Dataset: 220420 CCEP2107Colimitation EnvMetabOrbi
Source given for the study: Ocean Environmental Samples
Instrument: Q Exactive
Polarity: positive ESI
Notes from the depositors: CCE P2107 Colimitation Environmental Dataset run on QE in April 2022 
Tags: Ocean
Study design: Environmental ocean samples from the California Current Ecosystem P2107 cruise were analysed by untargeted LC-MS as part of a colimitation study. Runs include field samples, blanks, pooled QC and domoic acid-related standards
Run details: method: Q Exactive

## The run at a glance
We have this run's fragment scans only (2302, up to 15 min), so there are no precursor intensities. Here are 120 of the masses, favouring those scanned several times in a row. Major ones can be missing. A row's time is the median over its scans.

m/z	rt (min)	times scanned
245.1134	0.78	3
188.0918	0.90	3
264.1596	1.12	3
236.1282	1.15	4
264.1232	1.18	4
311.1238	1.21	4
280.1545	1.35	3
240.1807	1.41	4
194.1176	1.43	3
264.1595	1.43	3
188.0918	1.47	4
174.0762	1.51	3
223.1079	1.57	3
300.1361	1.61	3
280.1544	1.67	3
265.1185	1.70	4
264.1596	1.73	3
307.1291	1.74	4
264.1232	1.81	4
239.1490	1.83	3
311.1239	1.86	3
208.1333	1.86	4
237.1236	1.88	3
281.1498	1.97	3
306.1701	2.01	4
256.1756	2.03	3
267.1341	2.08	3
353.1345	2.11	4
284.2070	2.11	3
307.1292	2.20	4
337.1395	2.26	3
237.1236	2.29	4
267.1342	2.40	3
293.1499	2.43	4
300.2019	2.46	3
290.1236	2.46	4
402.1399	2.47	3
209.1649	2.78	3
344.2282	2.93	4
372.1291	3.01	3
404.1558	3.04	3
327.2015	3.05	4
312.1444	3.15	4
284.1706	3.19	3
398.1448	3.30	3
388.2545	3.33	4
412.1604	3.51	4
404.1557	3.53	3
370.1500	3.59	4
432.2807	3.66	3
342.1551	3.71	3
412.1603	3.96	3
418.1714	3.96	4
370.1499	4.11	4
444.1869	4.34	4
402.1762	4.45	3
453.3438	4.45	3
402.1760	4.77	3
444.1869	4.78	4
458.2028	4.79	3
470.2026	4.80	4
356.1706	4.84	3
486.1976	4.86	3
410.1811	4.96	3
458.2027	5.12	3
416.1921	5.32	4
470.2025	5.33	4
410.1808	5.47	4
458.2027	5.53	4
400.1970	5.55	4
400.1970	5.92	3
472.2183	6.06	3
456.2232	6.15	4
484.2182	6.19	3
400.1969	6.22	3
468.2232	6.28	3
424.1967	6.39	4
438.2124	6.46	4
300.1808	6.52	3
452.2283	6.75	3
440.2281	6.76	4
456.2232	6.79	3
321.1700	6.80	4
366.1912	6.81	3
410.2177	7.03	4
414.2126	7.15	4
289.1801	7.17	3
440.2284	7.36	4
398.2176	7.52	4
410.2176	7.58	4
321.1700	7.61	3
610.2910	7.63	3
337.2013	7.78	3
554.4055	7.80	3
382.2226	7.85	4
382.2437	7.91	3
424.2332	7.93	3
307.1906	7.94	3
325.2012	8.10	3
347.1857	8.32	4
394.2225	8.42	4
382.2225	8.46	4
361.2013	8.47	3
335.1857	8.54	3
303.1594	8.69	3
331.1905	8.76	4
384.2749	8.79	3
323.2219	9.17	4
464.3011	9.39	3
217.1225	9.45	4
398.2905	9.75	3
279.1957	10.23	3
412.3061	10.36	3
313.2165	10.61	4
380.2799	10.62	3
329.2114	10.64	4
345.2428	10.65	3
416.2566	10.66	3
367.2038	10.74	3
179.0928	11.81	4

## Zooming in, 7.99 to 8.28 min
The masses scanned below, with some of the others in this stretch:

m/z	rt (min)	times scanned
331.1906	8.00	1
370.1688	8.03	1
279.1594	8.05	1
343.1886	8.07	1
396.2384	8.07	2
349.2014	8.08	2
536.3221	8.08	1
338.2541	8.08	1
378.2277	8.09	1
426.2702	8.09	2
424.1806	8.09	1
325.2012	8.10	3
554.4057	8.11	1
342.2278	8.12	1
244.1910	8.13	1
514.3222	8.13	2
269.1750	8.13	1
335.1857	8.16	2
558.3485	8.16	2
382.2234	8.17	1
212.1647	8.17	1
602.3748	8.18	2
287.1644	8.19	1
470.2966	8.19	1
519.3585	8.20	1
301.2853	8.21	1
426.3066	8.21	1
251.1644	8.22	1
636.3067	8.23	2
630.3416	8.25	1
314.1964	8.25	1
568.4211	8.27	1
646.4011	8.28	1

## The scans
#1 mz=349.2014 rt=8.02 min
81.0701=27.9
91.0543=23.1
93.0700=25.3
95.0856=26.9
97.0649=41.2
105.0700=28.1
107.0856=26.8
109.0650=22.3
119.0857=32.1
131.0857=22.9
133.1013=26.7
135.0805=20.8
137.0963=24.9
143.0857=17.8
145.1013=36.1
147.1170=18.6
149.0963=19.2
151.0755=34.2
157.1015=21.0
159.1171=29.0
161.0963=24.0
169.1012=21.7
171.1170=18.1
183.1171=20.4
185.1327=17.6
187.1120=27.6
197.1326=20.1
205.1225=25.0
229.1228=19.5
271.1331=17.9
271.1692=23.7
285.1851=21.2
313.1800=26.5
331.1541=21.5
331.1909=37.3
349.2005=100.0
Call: Ion formula C20H29O5+; adduct and structure open. Confidence 1.00.
Fragment ions:
349.2005 = C20H29O5+ (precursor)
331.1909 = C20H27O4+
313.1800 = C20H25O3+
285.1851 = C19H25O2+
271.1692 = C18H23O2+
271.1331 = C17H19O3+
229.1228 = C15H17O2+
205.1225 = C13H17O2+
197.1326 = C15H17+
187.1120 = C13H15O+
185.1327 = C14H17+
183.1171 = C14H15+
171.1170 = C13H15+
169.1012 = C13H13+
161.0963 = C11H13O+
159.1171 = C12H15+
157.1015 = C12H13+
151.0755 = C9H11O2+
149.0963 = C10H13O+
147.1170 = C11H15+
145.1013 = C11H13+
143.0857 = C11H11+
137.0963 = C9H13O+
135.0805 = C9H11O+
133.1013 = C10H13+
131.0857 = C10H11+
119.0857 = C9H11+
109.0650 = C7H9O+
107.0856 = C8H11+
105.0700 = C8H9+
97.0649 = C6H9O+
95.0856 = C7H11+
93.0700 = C7H9+
91.0543 = C7H7+
81.0701 = C6H9+

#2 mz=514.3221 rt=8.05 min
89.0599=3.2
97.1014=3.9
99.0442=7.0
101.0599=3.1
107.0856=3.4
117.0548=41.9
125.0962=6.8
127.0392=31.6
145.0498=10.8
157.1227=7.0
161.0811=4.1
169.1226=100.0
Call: C23H48NO11+; most likely C23H44O11 as [M+NH4]+. No structure assigned. Confidence 0.92.
Fragment ions:
169.1226 = C10H17O2+
161.0811 = C7H13O4+
157.1227 = C9H17O2+
145.0498 = C6H9O4+
127.0392 = C6H7O3+
125.0962 = C8H13O+
117.0548 = C5H9O3+
99.0442 = C5H7O2+

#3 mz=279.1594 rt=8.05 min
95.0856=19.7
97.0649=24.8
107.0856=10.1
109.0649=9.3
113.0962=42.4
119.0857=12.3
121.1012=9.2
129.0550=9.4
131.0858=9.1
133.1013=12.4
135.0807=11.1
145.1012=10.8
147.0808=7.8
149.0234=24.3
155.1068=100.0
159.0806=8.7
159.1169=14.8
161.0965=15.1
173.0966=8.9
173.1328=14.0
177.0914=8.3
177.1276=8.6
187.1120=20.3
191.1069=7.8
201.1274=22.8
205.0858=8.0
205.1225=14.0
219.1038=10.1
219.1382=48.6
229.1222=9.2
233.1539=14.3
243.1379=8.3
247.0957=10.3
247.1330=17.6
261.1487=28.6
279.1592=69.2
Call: Ion formula C16H23O4+; adduct and structure open. Confidence 1.00.
Fragment ions:
279.1592 = C16H23O4+ (precursor)
261.1487 = C16H21O3+
247.1330 = C15H19O3+
243.1379 = C16H19O2+
233.1539 = C15H21O2+
229.1222 = C15H17O2+
219.1382 = C14H19O2+
205.1225 = C13H17O2+
205.0858 = C12H13O3+
201.1274 = C14H17O+
191.1069 = C12H15O2+
187.1120 = C13H15O+
177.1276 = C12H17O+
177.0914 = C11H13O2+
173.1328 = C13H17+
173.0966 = C12H13O+
161.0965 = C11H13O+
159.1169 = C12H15+
159.0806 = C11H11O+
155.1068 = C9H15O2+
149.0234 = C8H5O3+
147.0808 = C10H11O+
145.1012 = C11H13+
135.0807 = C9H11O+
133.1013 = C10H13+
131.0858 = C10H11+
129.0550 = C6H9O3+
121.1012 = C9H13+
119.0857 = C9H11+
113.0962 = C7H13O+
109.0649 = C7H9O+
107.0856 = C8H11+
97.0649 = C6H9O+
95.0856 = C7H11+

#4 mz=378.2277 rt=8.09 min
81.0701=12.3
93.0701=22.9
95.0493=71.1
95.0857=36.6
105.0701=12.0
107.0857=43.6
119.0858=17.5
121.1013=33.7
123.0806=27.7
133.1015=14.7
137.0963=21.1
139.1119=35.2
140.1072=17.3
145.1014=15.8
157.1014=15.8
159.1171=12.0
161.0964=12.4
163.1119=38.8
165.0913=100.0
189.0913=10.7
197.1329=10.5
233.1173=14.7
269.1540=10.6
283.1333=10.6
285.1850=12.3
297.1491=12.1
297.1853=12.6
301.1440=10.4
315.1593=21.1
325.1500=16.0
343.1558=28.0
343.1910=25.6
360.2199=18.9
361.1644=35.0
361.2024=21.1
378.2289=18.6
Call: Ion formula C21H32NO5+; adduct and structure open. Confidence 0.97.
Fragment ions:
378.2289 = C21H32NO5+ (precursor)
361.2024 = C21H29O5+
343.1910 = C21H27O4+
315.1593 = C19H23O4+
301.1440 = C18H21O4+
297.1853 = C20H25O2+
297.1491 = C19H21O3+
285.1850 = C19H25O2+
283.1333 = C18H19O3+
269.1540 = C18H21O2+
233.1173 = C14H17O3+
197.1329 = C15H17+
189.0913 = C12H13O2+
165.0913 = C10H13O2+
163.1119 = C11H15O+
161.0964 = C11H13O+
159.1171 = C12H15+
157.1014 = C12H13+
145.1014 = C11H13+
140.1072 = C8H14NO+
139.1119 = C9H15O+
137.0963 = C9H13O+
133.1015 = C10H13+
123.0806 = C8H11O+
121.1013 = C9H13+
119.0858 = C9H11+
107.0857 = C8H11+
105.0701 = C8H9+
95.0857 = C7H11+
95.0493 = C6H7O+
93.0701 = C7H9+
81.0701 = C6H9+

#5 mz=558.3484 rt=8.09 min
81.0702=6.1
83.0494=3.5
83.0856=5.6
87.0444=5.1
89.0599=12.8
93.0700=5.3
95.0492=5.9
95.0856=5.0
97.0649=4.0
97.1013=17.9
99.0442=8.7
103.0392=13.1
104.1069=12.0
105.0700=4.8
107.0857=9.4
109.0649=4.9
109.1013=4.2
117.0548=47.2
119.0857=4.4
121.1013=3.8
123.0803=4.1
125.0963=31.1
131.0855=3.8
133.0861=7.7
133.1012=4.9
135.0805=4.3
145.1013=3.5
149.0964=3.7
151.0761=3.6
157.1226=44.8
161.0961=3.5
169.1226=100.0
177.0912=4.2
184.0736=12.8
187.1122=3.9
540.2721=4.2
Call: C25H52NO12+; most likely C25H48O12 as [M+NH4]+. No structure assigned. Confidence 0.98. Likely class: Carboxylic acids and derivatives.
Fragment ions:
177.0912 = C11H13O2+
169.1226 = C10H17O2+
157.1226 = C9H17O2+
135.0805 = C9H11O+
133.1012 = C10H13+
133.0861 = C6H13O3+
125.0963 = C8H13O+
123.0803 = C8H11O+
119.0857 = C9H11+
117.0548 = C5H9O3+
109.1013 = C8H13+
109.0649 = C7H9O+
107.0857 = C8H11+
105.0700 = C8H9+
103.0392 = C4H7O3+
99.0442 = C5H7O2+
97.1013 = C7H13+
97.0649 = C6H9O+
95.0856 = C7H11+
95.0492 = C6H7O+
93.0700 = C7H9+
89.0599 = C4H9O2+
87.0444 = C4H7O2+
83.0856 = C6H11+
81.0702 = C6H9+

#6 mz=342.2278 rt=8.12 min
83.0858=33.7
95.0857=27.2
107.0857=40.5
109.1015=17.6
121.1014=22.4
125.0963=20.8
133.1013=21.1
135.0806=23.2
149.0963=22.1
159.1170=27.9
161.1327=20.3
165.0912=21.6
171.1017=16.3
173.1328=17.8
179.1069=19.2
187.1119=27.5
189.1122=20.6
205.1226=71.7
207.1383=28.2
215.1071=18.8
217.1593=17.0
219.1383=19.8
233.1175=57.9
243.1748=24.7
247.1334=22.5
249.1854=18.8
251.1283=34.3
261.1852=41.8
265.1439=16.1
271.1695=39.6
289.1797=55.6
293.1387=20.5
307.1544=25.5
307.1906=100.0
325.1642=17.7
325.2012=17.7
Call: C18H32NO5+; most likely C18H28O5 as [M+NH4]+. No structure assigned. Confidence 0.97.
Fragment ions:
325.2012 = C18H29O5+
307.1906 = C18H27O4+
289.1797 = C18H25O3+
271.1695 = C18H23O2+
265.1439 = C15H21O4+
261.1852 = C17H25O2+
249.1854 = C16H25O2+
247.1334 = C15H19O3+
243.1748 = C17H23O+
217.1593 = C15H21O+
207.1383 = C13H19O2+
189.1122 = C9H17O4+
187.1119 = C13H15O+
179.1069 = C11H15O2+
173.1328 = C13H17+
171.1017 = C9H15O3+
165.0912 = C10H13O2+
161.1327 = C12H17+
159.1170 = C12H15+
149.0963 = C10H13O+
135.0806 = C9H11O+
133.1013 = C10H13+
125.0963 = C8H13O+
121.1014 = C9H13+
109.1015 = C8H13+
107.0857 = C8H11+
95.0857 = C7H11+
83.0858 = C6H11+

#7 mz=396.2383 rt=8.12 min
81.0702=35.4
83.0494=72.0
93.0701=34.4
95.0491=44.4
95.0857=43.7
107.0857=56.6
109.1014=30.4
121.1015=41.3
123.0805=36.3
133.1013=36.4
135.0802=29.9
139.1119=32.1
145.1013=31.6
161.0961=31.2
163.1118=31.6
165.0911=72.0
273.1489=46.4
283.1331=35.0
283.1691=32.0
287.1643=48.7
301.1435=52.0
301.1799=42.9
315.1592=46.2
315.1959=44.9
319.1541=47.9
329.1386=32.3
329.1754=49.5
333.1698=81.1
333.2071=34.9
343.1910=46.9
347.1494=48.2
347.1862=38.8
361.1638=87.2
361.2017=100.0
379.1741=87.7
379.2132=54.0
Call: C21H34NO6+; most likely C21H30O6 as [M+NH4]+. No structure assigned. Confidence 0.97.
Fragment ions:
361.2017 = C21H29O5+
347.1862 = C20H27O5+
343.1910 = C21H27O4+
333.2071 = C20H29O4+
333.1698 = C19H25O5+
329.1754 = C20H25O4+
319.1541 = C18H23O5+
315.1959 = C20H27O3+
315.1592 = C19H23O4+
301.1799 = C19H25O3+
301.1435 = C18H21O4+
287.1643 = C18H23O3+
283.1691 = C19H23O2+
283.1331 = C18H19O3+
165.0911 = C10H13O2+
163.1118 = C11H15O+
161.0961 = C11H13O+
145.1013 = C11H13+
139.1119 = C9H15O+
135.0802 = C9H11O+
133.1013 = C10H13+
123.0805 = C8H11O+
121.1015 = C9H13+
109.1014 = C8H13+
107.0857 = C8H11+
95.0857 = C7H11+
95.0491 = C6H7O+
93.0701 = C7H9+
83.0494 = C5H7O+
81.0702 = C6H9+

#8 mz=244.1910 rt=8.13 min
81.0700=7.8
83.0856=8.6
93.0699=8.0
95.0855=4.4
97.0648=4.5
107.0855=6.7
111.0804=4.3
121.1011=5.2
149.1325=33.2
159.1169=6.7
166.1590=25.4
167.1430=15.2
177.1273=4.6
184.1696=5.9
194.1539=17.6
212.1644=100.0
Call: C13H26NO3+; most likely C13H25NO3 as [M+H]+. No structure assigned. Confidence 1.00. Likely class: Fatty Acyls.
Fragment ions:
212.1644 = C12H22NO2+
194.1539 = C12H20NO+
184.1696 = C11H22NO+
177.1273 = C12H17O+
167.1430 = C11H19O+
166.1590 = C11H20N+
159.1169 = C12H15+
149.1325 = C11H17+
121.1011 = C9H13+
111.0804 = C7H11O+
107.0855 = C8H11+
97.0648 = C6H9O+
95.0855 = C7H11+
93.0699 = C7H9+
83.0856 = C6H11+
81.0700 = C6H9+

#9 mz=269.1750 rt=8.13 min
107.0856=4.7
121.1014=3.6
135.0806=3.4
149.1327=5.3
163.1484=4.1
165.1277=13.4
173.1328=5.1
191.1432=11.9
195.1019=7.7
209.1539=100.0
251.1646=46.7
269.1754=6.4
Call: C15H25O4+; most likely C15H24O4 as [M+H]+. No structure assigned. Confidence 0.93.
Fragment ions:
269.1754 = C15H25O4+ (precursor)
251.1646 = C15H23O3+
209.1539 = C13H21O2+
195.1019 = C11H15O3+
191.1432 = C13H19O+
173.1328 = C13H17+
165.1277 = C11H17O+
163.1484 = C12H19+
149.1327 = C11H17+
107.0856 = C8H11+

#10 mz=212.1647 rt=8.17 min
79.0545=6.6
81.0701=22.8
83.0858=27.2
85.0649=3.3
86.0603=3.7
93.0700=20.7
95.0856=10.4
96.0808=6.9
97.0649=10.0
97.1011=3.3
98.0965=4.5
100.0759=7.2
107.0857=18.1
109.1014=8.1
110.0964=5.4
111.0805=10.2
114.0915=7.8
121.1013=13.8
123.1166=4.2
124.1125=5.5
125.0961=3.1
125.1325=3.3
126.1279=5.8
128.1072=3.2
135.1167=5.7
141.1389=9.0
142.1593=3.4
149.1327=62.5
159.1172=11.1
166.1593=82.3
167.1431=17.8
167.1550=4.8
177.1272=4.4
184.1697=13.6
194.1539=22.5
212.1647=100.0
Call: Ion formula C12H22NO2+; adduct and structure open. Confidence 1.00.
Fragment ions:
212.1647 = C12H22NO2+ (precursor)
194.1539 = C12H20NO+
184.1697 = C11H22NO+
177.1272 = C12H17O+
167.1431 = C11H19O+
166.1593 = C11H20N+
159.1172 = C12H15+
149.1327 = C11H17+
142.1593 = C9H20N+
135.1167 = C10H15+
126.1279 = C8H16N+
124.1125 = C8H14N+
123.1166 = C9H15+
121.1013 = C9H13+
114.0915 = C6H12NO+
111.0805 = C7H11O+
110.0964 = C7H12N+
109.1014 = C8H13+
107.0857 = C8H11+
100.0759 = C5H10NO+
98.0965 = C6H12N+
97.0649 = C6H9O+
96.0808 = C6H10N+
95.0856 = C7H11+
93.0700 = C7H9+
86.0603 = C4H8NO+
83.0858 = C6H11+
81.0701 = C6H9+
79.0545 = C6H7+

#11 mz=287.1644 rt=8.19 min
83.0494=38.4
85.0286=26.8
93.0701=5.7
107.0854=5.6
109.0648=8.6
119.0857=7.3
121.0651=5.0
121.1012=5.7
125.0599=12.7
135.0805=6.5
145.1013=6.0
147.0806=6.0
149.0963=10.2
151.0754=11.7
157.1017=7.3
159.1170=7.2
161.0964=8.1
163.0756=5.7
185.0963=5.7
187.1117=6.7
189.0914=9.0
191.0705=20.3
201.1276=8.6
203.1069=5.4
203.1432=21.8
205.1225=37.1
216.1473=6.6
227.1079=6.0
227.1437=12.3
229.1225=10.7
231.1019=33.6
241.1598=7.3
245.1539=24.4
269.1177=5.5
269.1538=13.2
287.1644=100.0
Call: Ion formula C18H23O3+; adduct and structure open. Confidence 0.99.
Fragment ions:
287.1644 = C18H23O3+ (precursor)
269.1538 = C18H21O2+
245.1539 = C16H21O2+
241.1598 = C17H21O+
231.1019 = C14H15O3+
229.1225 = C15H17O2+
227.1437 = C16H19O+
227.1079 = C15H15O2+
205.1225 = C13H17O2+
203.1432 = C14H19O+
203.1069 = C13H15O2+
201.1276 = C14H17O+
191.0705 = C11H11O3+
189.0914 = C12H13O2+
187.1117 = C13H15O+
185.0963 = C13H13O+
163.0756 = C10H11O2+
161.0964 = C11H13O+
159.1170 = C12H15+
157.1017 = C12H13+
151.0754 = C9H11O2+
149.0963 = C10H13O+
147.0806 = C10H11O+
145.1013 = C11H13+
135.0805 = C9H11O+
125.0599 = C7H9O2+
121.1012 = C9H13+
121.0651 = C8H9O+
119.0857 = C9H11+
109.0648 = C7H9O+
107.0854 = C8H11+
93.0701 = C7H9+
85.0286 = C4H5O2+
83.0494 = C5H7O+

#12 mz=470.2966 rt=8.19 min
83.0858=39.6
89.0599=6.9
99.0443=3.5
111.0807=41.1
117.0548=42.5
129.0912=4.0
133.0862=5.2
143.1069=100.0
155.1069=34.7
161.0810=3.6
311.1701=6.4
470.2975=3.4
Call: C21H44NO10+; most likely C21H40O10 as [M+NH4]+. No structure assigned. Confidence 0.99.
Fragment ions:
470.2975 = C21H44NO10+ (precursor)
311.1701 = C13H27O8+
155.1069 = C9H15O2+
143.1069 = C8H15O2+
133.0862 = C6H13O3+
117.0548 = C5H9O3+
111.0807 = C7H11O+
89.0599 = C4H9O2+
83.0858 = C6H11+

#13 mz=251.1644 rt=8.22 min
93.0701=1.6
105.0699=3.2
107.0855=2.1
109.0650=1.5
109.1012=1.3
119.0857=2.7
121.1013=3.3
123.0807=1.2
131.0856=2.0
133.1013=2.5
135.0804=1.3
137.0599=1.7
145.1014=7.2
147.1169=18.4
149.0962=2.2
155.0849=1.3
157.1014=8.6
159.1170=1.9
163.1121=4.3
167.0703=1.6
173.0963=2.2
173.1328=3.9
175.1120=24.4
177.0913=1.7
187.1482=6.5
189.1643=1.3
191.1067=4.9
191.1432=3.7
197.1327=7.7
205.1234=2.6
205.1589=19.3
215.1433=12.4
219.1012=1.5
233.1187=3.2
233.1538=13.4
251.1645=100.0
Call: C15H23O3+; most likely C15H22O3 as [M+H]+. No structure assigned. Confidence 0.93.
Fragment ions:
251.1645 = C15H23O3+ (precursor)
233.1538 = C15H21O2+
215.1433 = C15H19O+
205.1589 = C14H21O+
205.1234 = C13H17O2+
197.1327 = C15H17+
191.1432 = C13H19O+
191.1067 = C12H15O2+
189.1643 = C14H21+
187.1482 = C14H19+
177.0913 = C11H13O2+
175.1120 = C12H15O+
173.1328 = C13H17+
173.0963 = C12H13O+
167.0703 = C9H11O3+
163.1121 = C11H15O+
159.1170 = C12H15+
157.1014 = C12H13+
155.0849 = C12H11+
149.0962 = C10H13O+
147.1169 = C11H15+
145.1014 = C11H13+
137.0599 = C8H9O2+
135.0804 = C9H11O+
133.1013 = C10H13+
131.0856 = C10H11+
123.0807 = C8H11O+
121.1013 = C9H13+
119.0857 = C9H11+
109.1012 = C8H13+
109.0650 = C7H9O+
107.0855 = C8H11+
105.0699 = C8H9+
93.0701 = C7H9+

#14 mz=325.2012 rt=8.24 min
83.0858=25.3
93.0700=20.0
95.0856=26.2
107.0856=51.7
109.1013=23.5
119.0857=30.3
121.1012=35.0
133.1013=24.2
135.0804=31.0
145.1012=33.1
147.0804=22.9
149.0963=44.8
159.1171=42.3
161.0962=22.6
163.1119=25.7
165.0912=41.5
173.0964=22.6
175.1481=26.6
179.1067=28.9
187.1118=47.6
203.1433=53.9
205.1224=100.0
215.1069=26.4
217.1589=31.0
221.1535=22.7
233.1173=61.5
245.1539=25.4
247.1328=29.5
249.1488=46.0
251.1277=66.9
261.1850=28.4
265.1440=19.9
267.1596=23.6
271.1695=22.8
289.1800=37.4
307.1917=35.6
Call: Comes out with scan 6, and the two masses fit one molecule, C18H28O5, as [M+NH4]+ there and [M+H]+ here. That would make the ion C18H29O5+.
Fragment ions:
307.1917 = C18H27O4+
289.1800 = C18H25O3+
271.1695 = C18H23O2+
267.1596 = C15H23O4+
265.1440 = C15H21O4+
261.1850 = C17H25O2+
251.1277 = C14H19O4+
249.1488 = C15H21O3+
247.1328 = C15H19O3+
245.1539 = C16H21O2+
221.1535 = C14H21O2+
217.1589 = C15H21O+
205.1224 = C13H17O2+
203.1433 = C14H19O+
179.1067 = C11H15O2+
175.1481 = C13H19+
173.0964 = C12H13O+
165.0912 = C10H13O2+
163.1119 = C11H15O+
161.0962 = C11H13O+
159.1171 = C12H15+
149.0963 = C10H13O+
147.0804 = C10H11O+
145.1012 = C11H13+
135.0804 = C9H11O+
133.1013 = C10H13+
121.1012 = C9H13+
119.0857 = C9H11+
109.1013 = C8H13+
107.0856 = C8H11+
95.0856 = C7H11+
93.0700 = C7H9+
83.0858 = C6H11+

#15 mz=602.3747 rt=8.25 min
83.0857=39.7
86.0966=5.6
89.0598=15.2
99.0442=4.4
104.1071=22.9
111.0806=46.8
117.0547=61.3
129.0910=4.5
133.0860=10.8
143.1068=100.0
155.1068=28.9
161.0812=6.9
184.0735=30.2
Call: By mass alone: 161.0812 C7H13O4+, 155.1068 C9H15O2+, 143.1068 C8H15O2+, 133.0860 C6H13O3+, 117.0547 C5H9O3+, 111.0806 C7H11O+, 104.1071 C5H14NO+, 89.0598 C4H9O2+, 86.0966 C5H12N+, 83.0857 C6H11+. Often a marker: 104.1071 (choline), 89.0598 (polyethylene glycol unit); isomers are possible. Candidate ion formulas, none certain: C27H56NO13+, score 0.47. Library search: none.

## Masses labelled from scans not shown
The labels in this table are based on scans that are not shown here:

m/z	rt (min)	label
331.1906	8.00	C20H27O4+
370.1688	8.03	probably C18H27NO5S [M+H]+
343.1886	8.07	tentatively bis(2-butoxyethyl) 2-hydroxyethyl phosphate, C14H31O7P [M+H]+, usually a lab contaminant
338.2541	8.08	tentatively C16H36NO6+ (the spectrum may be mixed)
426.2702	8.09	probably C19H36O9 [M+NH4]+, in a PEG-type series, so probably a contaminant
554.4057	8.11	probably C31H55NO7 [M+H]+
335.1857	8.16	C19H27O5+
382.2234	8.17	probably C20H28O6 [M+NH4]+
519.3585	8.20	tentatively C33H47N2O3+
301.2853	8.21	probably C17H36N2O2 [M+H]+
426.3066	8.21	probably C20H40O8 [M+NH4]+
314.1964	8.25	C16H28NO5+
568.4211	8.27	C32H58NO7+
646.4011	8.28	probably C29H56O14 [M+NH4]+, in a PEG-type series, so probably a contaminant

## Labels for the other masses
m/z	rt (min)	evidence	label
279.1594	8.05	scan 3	C16H23O4+
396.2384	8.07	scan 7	probably C21H30O6 [M+NH4]+
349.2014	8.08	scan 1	C20H29O5+
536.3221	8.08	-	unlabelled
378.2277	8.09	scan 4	C21H32NO5+
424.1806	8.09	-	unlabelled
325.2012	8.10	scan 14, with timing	probably [M+H]+ of the molecule that gives 342.2278 (C18H28O5)
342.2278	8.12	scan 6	probably C18H28O5 [M+NH4]+
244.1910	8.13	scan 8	probably C13H25NO3 [M+H]+
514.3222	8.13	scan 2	probably C23H44O11 [M+NH4]+, in a PEG-type series, so probably a contaminant
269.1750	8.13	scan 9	probably C15H24O4 [M+H]+
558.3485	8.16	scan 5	probably C25H48O12 [M+NH4]+, in a PEG-type series, so probably a contaminant
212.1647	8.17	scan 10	C12H22NO2+
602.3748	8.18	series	likely an ethoxylated polymer, one of a series with steps of C2H4O
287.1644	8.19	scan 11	C18H23O3+
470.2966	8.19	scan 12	probably C21H40O10 [M+NH4]+, in a PEG-type series, so probably a contaminant
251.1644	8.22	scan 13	probably C15H22O3 [M+H]+
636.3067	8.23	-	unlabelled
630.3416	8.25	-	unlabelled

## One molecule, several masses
- At 8.12 min, 2 masses probably come from one molecule, C18H28O5: 342.2278 [M+NH4]+ and 325.2012 [M+H]+.